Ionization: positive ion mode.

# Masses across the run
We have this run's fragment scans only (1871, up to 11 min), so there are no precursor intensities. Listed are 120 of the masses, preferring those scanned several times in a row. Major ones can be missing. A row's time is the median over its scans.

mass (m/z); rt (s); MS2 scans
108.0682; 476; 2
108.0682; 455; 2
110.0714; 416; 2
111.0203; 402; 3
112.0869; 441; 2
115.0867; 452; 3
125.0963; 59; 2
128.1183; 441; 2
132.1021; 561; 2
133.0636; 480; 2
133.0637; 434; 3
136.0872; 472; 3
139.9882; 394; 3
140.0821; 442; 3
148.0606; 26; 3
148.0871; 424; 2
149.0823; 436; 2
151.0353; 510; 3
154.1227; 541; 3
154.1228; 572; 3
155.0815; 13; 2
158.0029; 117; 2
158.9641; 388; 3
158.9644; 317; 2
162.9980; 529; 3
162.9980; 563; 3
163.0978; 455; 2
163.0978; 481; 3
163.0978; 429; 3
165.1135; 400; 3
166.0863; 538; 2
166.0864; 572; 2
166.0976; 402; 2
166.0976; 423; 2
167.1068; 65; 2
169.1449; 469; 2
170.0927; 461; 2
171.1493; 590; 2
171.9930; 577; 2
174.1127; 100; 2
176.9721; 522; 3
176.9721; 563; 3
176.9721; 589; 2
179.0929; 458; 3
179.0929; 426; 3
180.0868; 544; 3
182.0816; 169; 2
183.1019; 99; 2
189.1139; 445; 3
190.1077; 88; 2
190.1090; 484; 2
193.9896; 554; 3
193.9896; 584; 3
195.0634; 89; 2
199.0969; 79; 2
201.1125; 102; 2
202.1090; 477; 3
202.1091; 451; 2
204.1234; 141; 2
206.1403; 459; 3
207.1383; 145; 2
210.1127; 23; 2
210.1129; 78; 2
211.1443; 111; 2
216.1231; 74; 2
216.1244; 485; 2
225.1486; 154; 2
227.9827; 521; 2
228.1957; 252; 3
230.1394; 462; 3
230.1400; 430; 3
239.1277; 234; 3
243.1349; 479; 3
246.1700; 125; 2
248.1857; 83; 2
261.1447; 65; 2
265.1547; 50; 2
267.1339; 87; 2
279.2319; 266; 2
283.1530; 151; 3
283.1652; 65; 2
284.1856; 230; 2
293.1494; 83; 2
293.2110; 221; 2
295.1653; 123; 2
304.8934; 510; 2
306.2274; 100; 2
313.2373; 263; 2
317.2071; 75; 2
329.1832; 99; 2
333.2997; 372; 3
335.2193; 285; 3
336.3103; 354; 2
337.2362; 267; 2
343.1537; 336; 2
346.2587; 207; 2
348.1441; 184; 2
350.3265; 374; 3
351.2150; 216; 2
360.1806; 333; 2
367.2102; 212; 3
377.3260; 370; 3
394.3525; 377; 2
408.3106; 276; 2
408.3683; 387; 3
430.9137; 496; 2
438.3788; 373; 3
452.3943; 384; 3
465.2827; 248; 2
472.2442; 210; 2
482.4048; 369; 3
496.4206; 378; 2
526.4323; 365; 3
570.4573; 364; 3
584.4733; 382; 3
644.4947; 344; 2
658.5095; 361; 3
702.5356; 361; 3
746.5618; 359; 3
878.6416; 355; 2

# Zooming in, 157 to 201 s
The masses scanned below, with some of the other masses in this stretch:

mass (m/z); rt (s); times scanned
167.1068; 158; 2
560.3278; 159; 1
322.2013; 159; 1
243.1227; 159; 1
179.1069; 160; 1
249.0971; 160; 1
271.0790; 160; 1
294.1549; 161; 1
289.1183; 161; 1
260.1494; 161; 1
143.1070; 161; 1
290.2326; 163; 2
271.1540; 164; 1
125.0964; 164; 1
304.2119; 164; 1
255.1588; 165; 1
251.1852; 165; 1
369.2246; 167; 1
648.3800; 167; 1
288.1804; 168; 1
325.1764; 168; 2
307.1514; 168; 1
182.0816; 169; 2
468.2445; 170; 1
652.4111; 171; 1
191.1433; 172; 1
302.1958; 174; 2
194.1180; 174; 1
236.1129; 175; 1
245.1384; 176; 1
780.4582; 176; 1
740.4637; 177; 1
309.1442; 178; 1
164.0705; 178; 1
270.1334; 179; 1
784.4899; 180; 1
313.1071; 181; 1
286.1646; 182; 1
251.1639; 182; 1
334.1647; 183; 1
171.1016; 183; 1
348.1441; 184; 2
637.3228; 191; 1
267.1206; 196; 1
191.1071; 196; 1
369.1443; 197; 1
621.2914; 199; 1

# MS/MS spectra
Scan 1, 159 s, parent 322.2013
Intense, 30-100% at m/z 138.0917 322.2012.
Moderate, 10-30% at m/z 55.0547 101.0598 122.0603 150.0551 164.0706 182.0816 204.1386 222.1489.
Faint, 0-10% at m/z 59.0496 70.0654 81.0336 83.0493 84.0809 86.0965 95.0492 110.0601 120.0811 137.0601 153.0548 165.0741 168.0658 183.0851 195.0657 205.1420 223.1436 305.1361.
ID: Ion formula C18H28NO4+; adduct and structure open. (p = 0.98).
Peaks: 55.0547 C4H7+ | 59.0496 C3H7O+ | 70.0654 C4H8N+ | 81.0336 C5H5O+ | 83.0493 C5H7O+ | 84.0809 C5H10N+ | 86.0965 C5H12N+ | 95.0492 C6H7O+ | 101.0598 C5H9O2+ | 110.0601 C6H8NO+ | 120.0811 C8H10N+ | 122.0603 C7H8NO+ | 137.0601 C8H9O2+ (loss of C10H19NO2) | 138.0917 C8H12NO+ (loss of C10H16O3) | 150.0551 C8H8NO2+ (loss of C10H20O2) | 153.0548 C8H9O3+ (loss of C10H19NO) | 164.0706 C9H10NO2+ (loss of C9H18O2) | 168.0658 C8H10NO3+ (loss of C10H18O) | 182.0816 C9H12NO3+ (loss of C9H16O) | 195.0657 C10H11O4+ (loss of C8H17N) | 204.1386 C13H18NO+ (loss of C5H10O3) | 222.1489 C13H20NO2+ (loss of C5H8O2) | 322.2012 C18H28NO4+ (precursor)

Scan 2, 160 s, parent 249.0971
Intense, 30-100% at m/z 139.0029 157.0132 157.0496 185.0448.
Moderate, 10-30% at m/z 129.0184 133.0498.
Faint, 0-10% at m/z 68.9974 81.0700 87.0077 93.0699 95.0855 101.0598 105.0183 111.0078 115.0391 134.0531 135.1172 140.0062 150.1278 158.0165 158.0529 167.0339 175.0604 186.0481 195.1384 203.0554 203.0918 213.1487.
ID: Ion C10H17O7+, likely [M+H]+ of C10H16O7; structure open. (p = 1.00).
Peaks: 105.0183 C3H5O4+ (loss of C7H12O3) | 111.0078 C5H3O3+ | 115.0391 C5H7O3+ (loss of C5H10O4) | 129.0184 C5H5O4+ (loss of C5H12O3) | 133.0498 C5H9O4+ (loss of C5H8O3) | 157.0496 C7H9O4+ (loss of C3H8O3) | 185.0448 C8H9O5+

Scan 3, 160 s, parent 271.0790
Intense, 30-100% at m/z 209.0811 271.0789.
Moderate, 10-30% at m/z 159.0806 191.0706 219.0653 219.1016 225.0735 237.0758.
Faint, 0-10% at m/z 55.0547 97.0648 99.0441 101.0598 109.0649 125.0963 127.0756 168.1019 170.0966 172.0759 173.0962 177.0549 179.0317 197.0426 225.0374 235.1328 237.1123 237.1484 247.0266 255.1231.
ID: Appears at about the same time as scan 2, and the two masses fit one molecule, C10H16O7, as [M+H]+ there and [M+Na]+ here. The ion is then C10H16NaO7+.

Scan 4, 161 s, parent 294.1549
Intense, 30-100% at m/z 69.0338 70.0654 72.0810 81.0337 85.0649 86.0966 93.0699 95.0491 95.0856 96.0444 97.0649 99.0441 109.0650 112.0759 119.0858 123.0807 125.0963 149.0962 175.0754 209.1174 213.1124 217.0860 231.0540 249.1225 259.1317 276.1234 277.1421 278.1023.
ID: Ion formula probably C12H24NO7+. Another ion of the same compound would help confirm this. (p = 0.52).
Peaks: 69.0338 C4H5O+ | 70.0654 C4H8N+ | 72.0810 C4H10N+ | 81.0337 C5H5O+ | 85.0649 C5H9O+ | 86.0966 C5H12N+ | 93.0699 C7H9+ | 95.0491 C6H7O+ | 95.0856 C7H11+ (loss of C5H13NO7) | 96.0444 C5H6NO+ | 97.0649 C6H9O+ (loss of C6H15NO6) | 99.0441 C5H7O2+ (loss of C7H17NO5) | 109.0650 C7H9O+ | 112.0759 C6H10NO+ (loss of C6H14O6) | 119.0858 C9H11+ | 123.0807 C8H11O+ | 125.0963 C8H13O+ (loss of C4H11NO6) | 149.0962 C10H13O+ | 175.0754 C11H11O2+ | 213.1124 C11H17O4+

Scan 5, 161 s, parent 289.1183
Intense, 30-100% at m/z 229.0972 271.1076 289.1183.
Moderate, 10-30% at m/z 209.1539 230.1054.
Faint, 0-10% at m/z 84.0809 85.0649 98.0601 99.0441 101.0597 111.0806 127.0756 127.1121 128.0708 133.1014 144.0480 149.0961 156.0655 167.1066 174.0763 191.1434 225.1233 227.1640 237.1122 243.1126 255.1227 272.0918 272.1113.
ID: Ion C15H17N2O4+, likely [M+H]+ of C15H16N2O4; structure open. (p = 0.90).
Peaks: 84.0809 C5H10N+ | 85.0649 C5H9O+ | 98.0601 C5H8NO+ (loss of C10H9NO3) | 99.0441 C5H7O2+ (loss of C10H10N2O2) | 101.0597 C5H9O2+ (loss of C10H8N2O2) | 111.0806 C7H11O+ (loss of C8H6N2O3) | 127.0756 C7H11O2+ (loss of C8H6N2O2) | 128.0708 C6H10NO2+ (loss of C9H7NO2) | 133.1014 C10H13+ (loss of C5H4N2O4) | 149.0961 C10H13O+ (loss of C5H4N2O3) | 156.0655 C7H10NO3+ (loss of C8H7NO) | 174.0763 C7H12NO4+ (loss of C8H5N) | 229.0972 C13H13N2O2+ (loss of C2H4O2) | 230.1054 C13H14N2O2+• | 243.1126 C14H15N2O2+ (loss of CH2O2) | 271.1076 C15H15N2O3+ (loss of H2O) | 272.0918 C15H14NO4+ (loss of NH3) | 289.1183 C15H17N2O4+ (precursor)

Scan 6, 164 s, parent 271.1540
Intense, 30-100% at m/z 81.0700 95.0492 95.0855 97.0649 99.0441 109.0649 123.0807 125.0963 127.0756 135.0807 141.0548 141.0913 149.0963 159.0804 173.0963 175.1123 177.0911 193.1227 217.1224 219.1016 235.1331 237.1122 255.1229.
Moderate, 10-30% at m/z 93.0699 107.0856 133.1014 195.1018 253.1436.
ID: Level 4: C14H23O5+.
Peaks: 81.0700 C6H9+ (loss of C8H14O5) | 93.0699 C7H9+ (loss of C7H14O5) | 95.0492 C6H7O+ (loss of C8H16O4) | 95.0855 C7H11+ (loss of C7H12O5) | 97.0649 C6H9O+ (loss of C8H14O4) | 99.0441 C5H7O2+ (loss of C9H16O3) | 107.0856 C8H11+ (loss of C6H12O5) | 109.0649 C7H9O+ (loss of C7H14O4) | 123.0807 C8H11O+ (loss of C6H12O4) | 125.0963 C8H13O+ (loss of C6H10O4) | 127.0756 C7H11O2+ (loss of C7H12O3) | 133.1014 C10H13+ (loss of C4H10O5) | 135.0807 C9H11O+ (loss of C5H12O4) | 141.0548 C7H9O3+ (loss of C7H14O2) | 141.0913 C8H13O2+ (loss of C6H10O3) | 149.0963 C10H13O+ (loss of C4H10O4) | 159.0804 C11H11O+ | 173.0963 C12H13O+ | 175.1123 C12H15O+ | 177.0911 C11H13O2+ | 193.1227 C12H17O2+ (loss of C2H6O3) | 195.1018 C11H15O3+ (loss of C3H8O2) | 217.1224 C14H17O2+ (loss of 3 H2O) | 219.1016 C13H15O3+ | 235.1331 C14H19O3+ (loss of 2 H2O) | 237.1122 C13H17O4+ | 253.1436 C14H21O4+ (loss of H2O) | 255.1229 C13H19O5+ (loss of CH4)

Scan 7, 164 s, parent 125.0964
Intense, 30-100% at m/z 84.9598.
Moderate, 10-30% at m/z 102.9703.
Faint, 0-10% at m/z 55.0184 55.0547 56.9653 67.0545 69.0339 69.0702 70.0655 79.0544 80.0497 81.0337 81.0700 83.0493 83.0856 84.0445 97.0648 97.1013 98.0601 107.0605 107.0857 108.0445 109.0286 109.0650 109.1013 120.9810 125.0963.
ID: Ion C8H13O+, likely [M+H]+ of C8H12O; structure open. Much of the strong signal is not assigned to this ion.

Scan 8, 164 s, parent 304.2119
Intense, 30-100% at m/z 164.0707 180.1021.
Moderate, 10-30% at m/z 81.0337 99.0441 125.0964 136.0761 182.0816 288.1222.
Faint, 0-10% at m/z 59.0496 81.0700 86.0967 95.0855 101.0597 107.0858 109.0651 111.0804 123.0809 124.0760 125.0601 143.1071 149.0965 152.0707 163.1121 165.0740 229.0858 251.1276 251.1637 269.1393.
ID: Ion formula probably C15H30NO5+. A better scan would help confirm this. (p = 0.77).
Peaks: 59.0496 C3H7O+ | 81.0337 C5H5O+ | 81.0700 C6H9+ | 95.0855 C7H11+ | 99.0441 C5H7O2+ | 101.0597 C5H9O2+ | 107.0858 C8H11+ | 109.0651 C7H9O+ | 111.0804 C7H11O+ (loss of C8H19NO4) | 123.0809 C8H11O+ | 125.0601 C7H9O2+ | 125.0964 C8H13O+ (loss of C7H17NO4) | 143.1071 C8H15O2+ (loss of C7H15NO3) | 149.0965 C10H13O+ | 152.0707 C8H10NO2+ | 163.1121 C11H15O+ | 164.0707 C9H10NO2+ | 251.1637 C15H23O3+ (loss of 2 H2O + NH3)

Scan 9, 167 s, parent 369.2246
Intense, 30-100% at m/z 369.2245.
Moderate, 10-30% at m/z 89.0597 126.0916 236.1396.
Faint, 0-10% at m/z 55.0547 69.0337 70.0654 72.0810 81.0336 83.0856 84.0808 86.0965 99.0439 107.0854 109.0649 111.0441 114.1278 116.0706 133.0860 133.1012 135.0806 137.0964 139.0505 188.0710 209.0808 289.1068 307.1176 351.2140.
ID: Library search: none. Tentative formulas, best first: C16H29N6O4+ 0.88. If right, neutral C16H28N6O4, [M+H]+. Under C16H29N6O4+: fragment formulas: 351.2140 C16H27N6O3+, 236.1396 C12H18N3O2+, 209.0808 C11H13O4+, 188.0710 C11H10NO2+, 139.0505 C6H7N2O2+, 137.0964 C9H13O+, 135.0806 C9H11O+, 133.1012 C10H13+, 126.0916 C7H12NO+, 116.0706 C5H10NO2+, 114.1278 C7H16N+, 111.0441 C6H7O2+, 109.0649 C7H9O+, 107.0854 C8H11+, 99.0439 C5H7O2+, 86.0965 C5H12N+, 84.0808 C5H10N+, 83.0856 C6H11+, 81.0336 C5H5O+, 72.0810 C4H10N+, 70.0654 C4H8N+, 69.0337 C4H5O+, 55.0547 C4H7+. Precursor loses H2O to 351.2140.

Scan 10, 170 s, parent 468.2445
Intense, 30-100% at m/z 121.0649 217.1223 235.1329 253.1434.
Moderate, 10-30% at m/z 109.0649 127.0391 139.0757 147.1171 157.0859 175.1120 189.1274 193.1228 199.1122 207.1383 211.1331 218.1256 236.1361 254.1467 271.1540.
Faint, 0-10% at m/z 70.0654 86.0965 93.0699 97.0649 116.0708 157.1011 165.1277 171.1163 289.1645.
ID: Ion C20H38NO11+, likely [M+NH4]+ of C20H34O11; structure open. (p = 0.98).
Peaks: 93.0699 C7H9+ | 97.0649 C6H9O+ | 109.0649 C7H9O+ | 121.0649 C8H9O+ | 127.0391 C6H7O3+ | 139.0757 C8H11O2+ | 147.1171 C11H15+ | 157.0859 C8H13O3+ | 157.1011 C12H13+ | 165.1277 C11H17O+ | 171.1163 C13H15+ | 175.1120 C12H15O+ | 189.1274 C13H17O+ | 193.1228 C12H17O2+ | 199.1122 C14H15O+ | 207.1383 C13H19O2+ | 211.1331 C12H19O3+ | 217.1223 C14H17O2+ | 235.1329 C14H19O3+ | 253.1434 C14H21O4+ | 271.1540 C14H23O5+ (loss of C6H15NO6) | 289.1645 C14H25O6+ (loss of C6H13NO5)

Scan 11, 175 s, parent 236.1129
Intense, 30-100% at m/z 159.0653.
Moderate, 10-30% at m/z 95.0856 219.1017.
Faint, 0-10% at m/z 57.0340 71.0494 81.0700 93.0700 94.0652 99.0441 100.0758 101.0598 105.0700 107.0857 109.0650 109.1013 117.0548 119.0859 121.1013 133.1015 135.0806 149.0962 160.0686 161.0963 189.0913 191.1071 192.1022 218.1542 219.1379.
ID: Tentatively triacetin, CC(=O)OCC(COC(C)=O)OC(C)=O (C9H14O6, [M+NH4]+). (p = 0.68).
Candidates for C9H14O6 [M+NH4]+, with the chance of each: triacetin, CC(=O)OCC(COC(C)=O)OC(C)=O: 0.68 | 1,1-diacetyloxypropan-2-yl acetate, CC(=O)OC(C)C(OC(C)=O)OC(C)=O: 0.13 | 3,3-diacetyloxypropyl acetate, CC(=O)OCCC(OC(C)=O)OC(C)=O: 0.07 | other: 0.12
Peaks: 57.0340 C3H5O+ (loss of C6H13NO5) | 81.0700 C6H9+ (loss of C3H9NO6) | 95.0856 C7H11+ (loss of C2H7NO6) | 101.0598 C5H9O2+ (loss of C4H9NO4) | 107.0857 C8H11+ | 109.0650 C7H9O+ | 109.1013 C8H13+ (loss of CH5NO6) | 159.0653 C7H11O4+ (loss of C2H7NO2)

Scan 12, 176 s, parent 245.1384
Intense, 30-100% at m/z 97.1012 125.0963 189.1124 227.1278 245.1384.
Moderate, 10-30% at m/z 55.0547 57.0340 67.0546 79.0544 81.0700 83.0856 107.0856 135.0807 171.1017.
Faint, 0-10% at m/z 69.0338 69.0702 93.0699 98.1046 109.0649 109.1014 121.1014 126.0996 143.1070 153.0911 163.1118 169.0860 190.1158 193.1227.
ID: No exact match. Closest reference: Azelaic acid, O=C(O)CCCCCCCC(=O)O ([M+H]+ 189.1121), shifted by +56.0262 (+C3H4O). That gives C12H20O5 ([M+H]+). The formula is firmer than the structure.
Peaks: 55.0547 C4H7+ (loss of C8H14O5) | 67.0546 C5H7+ (loss of C7H14O5) | 69.0338 C4H5O+ (loss of C8H16O4) | 69.0702 C5H9+ (loss of C7H12O5) | 79.0544 C6H7+ (loss of C6H14O5) | 81.0700 C6H9+ (loss of C6H12O5) | 83.0856 C6H11+ (loss of C6H10O5) | 93.0699 C7H9+ (loss of C5H12O5) | 97.1012 C7H13+ (loss of C5H8O5) | 107.0856 C8H11+ (loss of C4H10O5) | 109.1014 C8H13+ (loss of C4H8O5) | 125.0963 C8H13O+ (loss of C4H8O4) | 135.0807 C9H11O+ | 143.1070 C8H15O2+ (loss of C4H6O3) | 153.0911 C9H13O2+ (loss of C3H8O3) | 163.1118 C11H15O+ | 171.1017 C9H15O3+ (loss of C3H6O2) | 189.1124 C9H17O4+ (loss of C3H4O) | 227.1278 C12H19O4+ (loss of H2O) | 245.1384 C12H21O5+ (precursor)

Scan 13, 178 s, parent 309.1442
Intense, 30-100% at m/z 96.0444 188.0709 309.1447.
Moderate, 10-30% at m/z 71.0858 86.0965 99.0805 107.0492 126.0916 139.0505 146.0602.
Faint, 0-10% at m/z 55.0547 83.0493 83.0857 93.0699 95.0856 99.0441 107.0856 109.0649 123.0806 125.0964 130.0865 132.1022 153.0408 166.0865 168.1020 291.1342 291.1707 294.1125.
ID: Ion formula probably C15H21N2O5+. (p = 0.76).
Peaks: 55.0547 C4H7+ | 71.0858 C5H11+ | 83.0493 C5H7O+ | 83.0857 C6H11+ | 86.0965 C5H12N+ | 93.0699 C7H9+ | 95.0856 C7H11+ | 96.0444 C5H6NO+ | 99.0441 C5H7O2+ | 99.0805 C6H11O+ | 107.0492 C7H7O+ | 107.0856 C8H11+ | 109.0649 C7H9O+ | 123.0806 C8H11O+ (loss of C7H10N2O4) | 125.0964 C8H13O+ (loss of C7H8N2O4) | 126.0916 C7H12NO+ (loss of C8H9NO4) | 130.0865 C6H12NO2+ (loss of C9H9NO3) | 132.1022 C6H14NO2+ (loss of C9H7NO3) | 139.0505 C6H7N2O2+ (loss of C9H14O3) | 146.0602 C9H8NO+ (loss of C6H13NO4) | 166.0865 C9H12NO2+ (loss of C6H9NO3) | 168.1020 C9H14NO2+ (loss of C6H7NO3) | 188.0709 C11H10NO2+ (loss of C4H11NO3) | 291.1342 C15H19N2O4+ (loss of H2O) | 309.1447 C15H21N2O5+ (precursor)

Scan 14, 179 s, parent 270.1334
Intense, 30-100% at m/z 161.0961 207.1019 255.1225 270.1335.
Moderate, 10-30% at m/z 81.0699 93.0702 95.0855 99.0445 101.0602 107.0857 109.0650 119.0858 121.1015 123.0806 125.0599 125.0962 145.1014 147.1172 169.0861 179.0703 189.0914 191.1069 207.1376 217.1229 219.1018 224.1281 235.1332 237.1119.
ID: Ion formula C13H20NO5+; adduct and structure open. (p = 0.93).
Peaks: 81.0699 C6H9+ (loss of C7H11NO5) | 93.0702 C7H9+ (loss of C6H11NO5) | 95.0855 C7H11+ (loss of C6H9NO5) | 99.0445 C5H7O2+ (loss of C8H13NO3) | 101.0602 C5H9O2+ (loss of C8H11NO3) | 107.0857 C8H11+ (loss of C5H9NO5) | 109.0650 C7H9O+ (loss of C6H11NO4) | 119.0858 C9H11+ (loss of C4H9NO5) | 121.1015 C9H13+ (loss of C4H7NO5) | 123.0806 C8H11O+ (loss of C5H9NO4) | 125.0599 C7H9O2+ (loss of C6H11NO3) | 125.0962 C8H13O+ (loss of C5H7NO4) | 145.1014 C11H13+ (loss of C2H7NO5) | 147.1172 C11H15+ (loss of C2H5NO5) | 161.0961 C11H13O+ (loss of C2H7NO4) | 169.0861 C9H13O3+ (loss of C4H7NO2) | 179.0703 C10H11O3+ (loss of C3H9NO2) | 189.0914 C12H13O2+ | 191.1069 C12H15O2+ (loss of CH5NO3) | 207.1019 C12H15O3+ (loss of CH5NO2) | 224.1281 C12H18NO3+ (loss of CH2O2) | 270.1335 C13H20NO5+ (precursor)

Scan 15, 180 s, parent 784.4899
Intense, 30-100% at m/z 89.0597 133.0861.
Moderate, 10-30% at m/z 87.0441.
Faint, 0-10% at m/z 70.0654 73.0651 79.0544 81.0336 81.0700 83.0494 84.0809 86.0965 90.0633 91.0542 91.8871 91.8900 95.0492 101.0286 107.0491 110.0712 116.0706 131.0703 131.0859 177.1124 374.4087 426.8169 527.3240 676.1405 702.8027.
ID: Likely HO-PEG17-OH, OCCOCCOCCOCCOCCOCCOCCOCCOCCOCCOCCOCCOCCOCCOCCOCCOCCO (C34H70O18, [M+NH4]+). (p = 0.84).
Candidates for C34H70O18 [M+NH4]+, with the chance of each: HO-PEG17-OH, OCCOCCOCCOCCOCCOCCOCCOCCOCCOCCOCCOCCOCCOCCOCCOCCOCCO: 0.84 | other: 0.16
Peaks: 81.0336 C5H5O+ | 87.0441 C4H7O2+ | 89.0597 C4H9O2+ | 91.0542 C7H7+ | 95.0492 C6H7O+ | 133.0861 C6H13O3+ | 177.1124 C8H17O4+

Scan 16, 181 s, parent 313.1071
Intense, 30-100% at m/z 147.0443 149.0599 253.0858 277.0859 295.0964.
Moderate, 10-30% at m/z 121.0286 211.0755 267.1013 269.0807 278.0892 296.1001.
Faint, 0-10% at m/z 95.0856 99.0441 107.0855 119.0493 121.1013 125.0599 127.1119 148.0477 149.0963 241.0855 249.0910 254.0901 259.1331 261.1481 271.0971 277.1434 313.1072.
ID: Ion formula C18H17O5+; adduct and structure open. (p = 1.00).
Peaks: 95.0856 C7H11+ | 99.0441 C5H7O2+ | 107.0855 C8H11+ | 119.0493 C8H7O+ (loss of C10H10O4) | 121.0286 C7H5O2+ (loss of C11H12O3) | 125.0599 C7H9O2+ (loss of C11H8O3) | 147.0443 C9H7O2+ (loss of C9H10O3) | 149.0599 C9H9O2+ (loss of C9H8O3) | 149.0963 C10H13O+ (loss of C8H4O4) | 211.0755 C14H11O2+ (loss of C4H6O3) | 241.0855 C15H13O3+ (loss of C3H4O2) | 249.0910 C17H13O2+ (loss of CH2O2 + H2O) | 253.0858 C16H13O3+ (loss of C2H4O2) | 267.1013 C17H15O3+ (loss of CH2O2) | 269.0807 C16H13O4+ (loss of C2H4O) | 271.0971 C16H15O4+ (loss of C2H2O) | 277.0859 C18H13O3+ (loss of 2 H2O) | 295.0964 C18H15O4+ (loss of H2O) | 313.1072 C18H17O5+ (precursor)

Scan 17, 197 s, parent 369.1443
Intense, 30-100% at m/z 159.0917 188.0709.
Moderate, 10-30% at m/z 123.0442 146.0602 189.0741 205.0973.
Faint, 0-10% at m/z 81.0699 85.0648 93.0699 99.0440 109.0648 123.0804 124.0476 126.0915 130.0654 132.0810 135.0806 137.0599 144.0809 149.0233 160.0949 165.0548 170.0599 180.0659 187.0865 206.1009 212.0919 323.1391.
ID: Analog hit: a known compound | O=C(CCc1ccccc1)NC(Cc1c[nH]c2ccccc12)C(=O)O | [M+H]+ | delta +31.9898 | +O2. So [M+H]+ of C20H20N2O5. The formula is firmer than the structure.
Peaks: 123.0442 C7H7O2+ | 130.0654 C9H8N+ | 132.0810 C9H10N+ | 137.0599 C8H9O2+ | 144.0809 C10H10N+ | 146.0602 C9H8NO+ | 159.0917 C10H11N2+ | 165.0548 C9H9O3+ | 170.0599 C11H8NO+ (loss of C9H13NO4) | 187.0865 C11H11N2O+ (loss of C9H10O4) | 188.0709 C11H10NO2+ (loss of C9H11NO3) | 205.0973 C11H13N2O2+ (loss of C9H8O3) | 323.1391 C19H19N2O3+ (loss of CH2O2)

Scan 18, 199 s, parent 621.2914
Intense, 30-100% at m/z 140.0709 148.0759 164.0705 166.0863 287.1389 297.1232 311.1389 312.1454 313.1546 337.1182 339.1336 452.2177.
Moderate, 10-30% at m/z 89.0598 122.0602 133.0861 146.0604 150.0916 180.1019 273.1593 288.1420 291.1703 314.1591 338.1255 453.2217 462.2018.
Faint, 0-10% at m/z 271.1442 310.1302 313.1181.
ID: Ion C33H41N4O8+, likely [M+H]+ of C33H40N4O8; structure open. (p = 0.96).
Peaks: 122.0602 C7H8NO+ | 140.0709 C7H10NO2+ | 146.0604 C9H8NO+ | 148.0759 C9H10NO+ | 150.0916 C9H12NO+ | 164.0705 C9H10NO2+ | 166.0863 C9H12NO2+ | 180.1019 C10H14NO2+ | 271.1442 C16H19N2O2+ | 273.1593 C16H21N2O2+ | 287.1389 C16H19N2O3+ | 291.1703 C16H23N2O3+ | 297.1232 C17H17N2O3+ | 311.1389 C18H19N2O3+ | 312.1454 C15H22NO6+ | 313.1181 C17H17N2O4+ | 313.1546 C18H21N2O3+ | 337.1182 C19H17N2O4+ | 338.1255 C19H18N2O4+• | 339.1336 C19H19N2O4+ | 452.2177 C25H30N3O5+ (loss of C8H11NO3) | 462.2018 C26H28N3O5+ (loss of C7H13NO3)

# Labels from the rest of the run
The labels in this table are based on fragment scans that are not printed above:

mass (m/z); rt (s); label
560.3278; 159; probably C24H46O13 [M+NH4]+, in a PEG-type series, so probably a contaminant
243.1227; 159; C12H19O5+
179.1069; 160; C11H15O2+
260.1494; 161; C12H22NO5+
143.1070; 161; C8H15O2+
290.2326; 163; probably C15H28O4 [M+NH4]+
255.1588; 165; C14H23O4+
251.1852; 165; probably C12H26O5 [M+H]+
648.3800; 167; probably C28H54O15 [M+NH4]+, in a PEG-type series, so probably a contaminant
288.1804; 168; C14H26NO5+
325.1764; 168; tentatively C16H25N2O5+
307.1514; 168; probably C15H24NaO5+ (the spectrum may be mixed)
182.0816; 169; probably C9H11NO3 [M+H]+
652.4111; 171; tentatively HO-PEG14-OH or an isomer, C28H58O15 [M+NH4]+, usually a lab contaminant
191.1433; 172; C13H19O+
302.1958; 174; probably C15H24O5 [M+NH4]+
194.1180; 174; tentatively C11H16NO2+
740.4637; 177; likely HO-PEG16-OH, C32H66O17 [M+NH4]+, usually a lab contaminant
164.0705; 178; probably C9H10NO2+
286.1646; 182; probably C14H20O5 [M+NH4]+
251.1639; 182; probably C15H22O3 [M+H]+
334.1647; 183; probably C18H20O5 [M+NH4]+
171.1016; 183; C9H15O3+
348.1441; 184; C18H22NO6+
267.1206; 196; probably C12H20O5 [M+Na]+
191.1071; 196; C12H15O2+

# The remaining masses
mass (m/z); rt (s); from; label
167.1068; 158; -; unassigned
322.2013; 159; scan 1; C18H28NO4+
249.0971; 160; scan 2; probably C10H16O7 [M+H]+
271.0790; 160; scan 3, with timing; probably [M+Na]+ of the molecule that gives 249.0971 (C10H16O7)
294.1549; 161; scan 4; tentatively C12H24NO7+
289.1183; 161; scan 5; probably C15H16N2O4 [M+H]+
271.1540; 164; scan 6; C14H23O5+
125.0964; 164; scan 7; probably C8H12O [M+H]+ (the spectrum may be mixed)
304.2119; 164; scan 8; tentatively C15H30NO5+
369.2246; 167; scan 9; unassigned
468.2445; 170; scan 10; probably C20H34O11 [M+NH4]+
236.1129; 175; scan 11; tentatively triacetin, C9H14O6 [M+NH4]+
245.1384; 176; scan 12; probably C12H20O5 [M+H]+
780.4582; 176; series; likely an ethoxylated polymer, one of a series with steps of C2H4O
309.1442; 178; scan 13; tentatively C15H21N2O5+
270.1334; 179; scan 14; C13H20NO5+
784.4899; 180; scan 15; likely HO-PEG17-OH, C34H70O18 [M+NH4]+, usually a lab contaminant
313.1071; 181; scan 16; C18H17O5+
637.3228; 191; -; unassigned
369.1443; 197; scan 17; probably C20H20N2O5 [M+H]+
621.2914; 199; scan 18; probably C33H40N4O8 [M+H]+

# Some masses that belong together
- At 160 s, 2 masses probably come from one molecule, C10H16O7: 249.0971 [M+H]+ and 271.0790 [M+Na]+.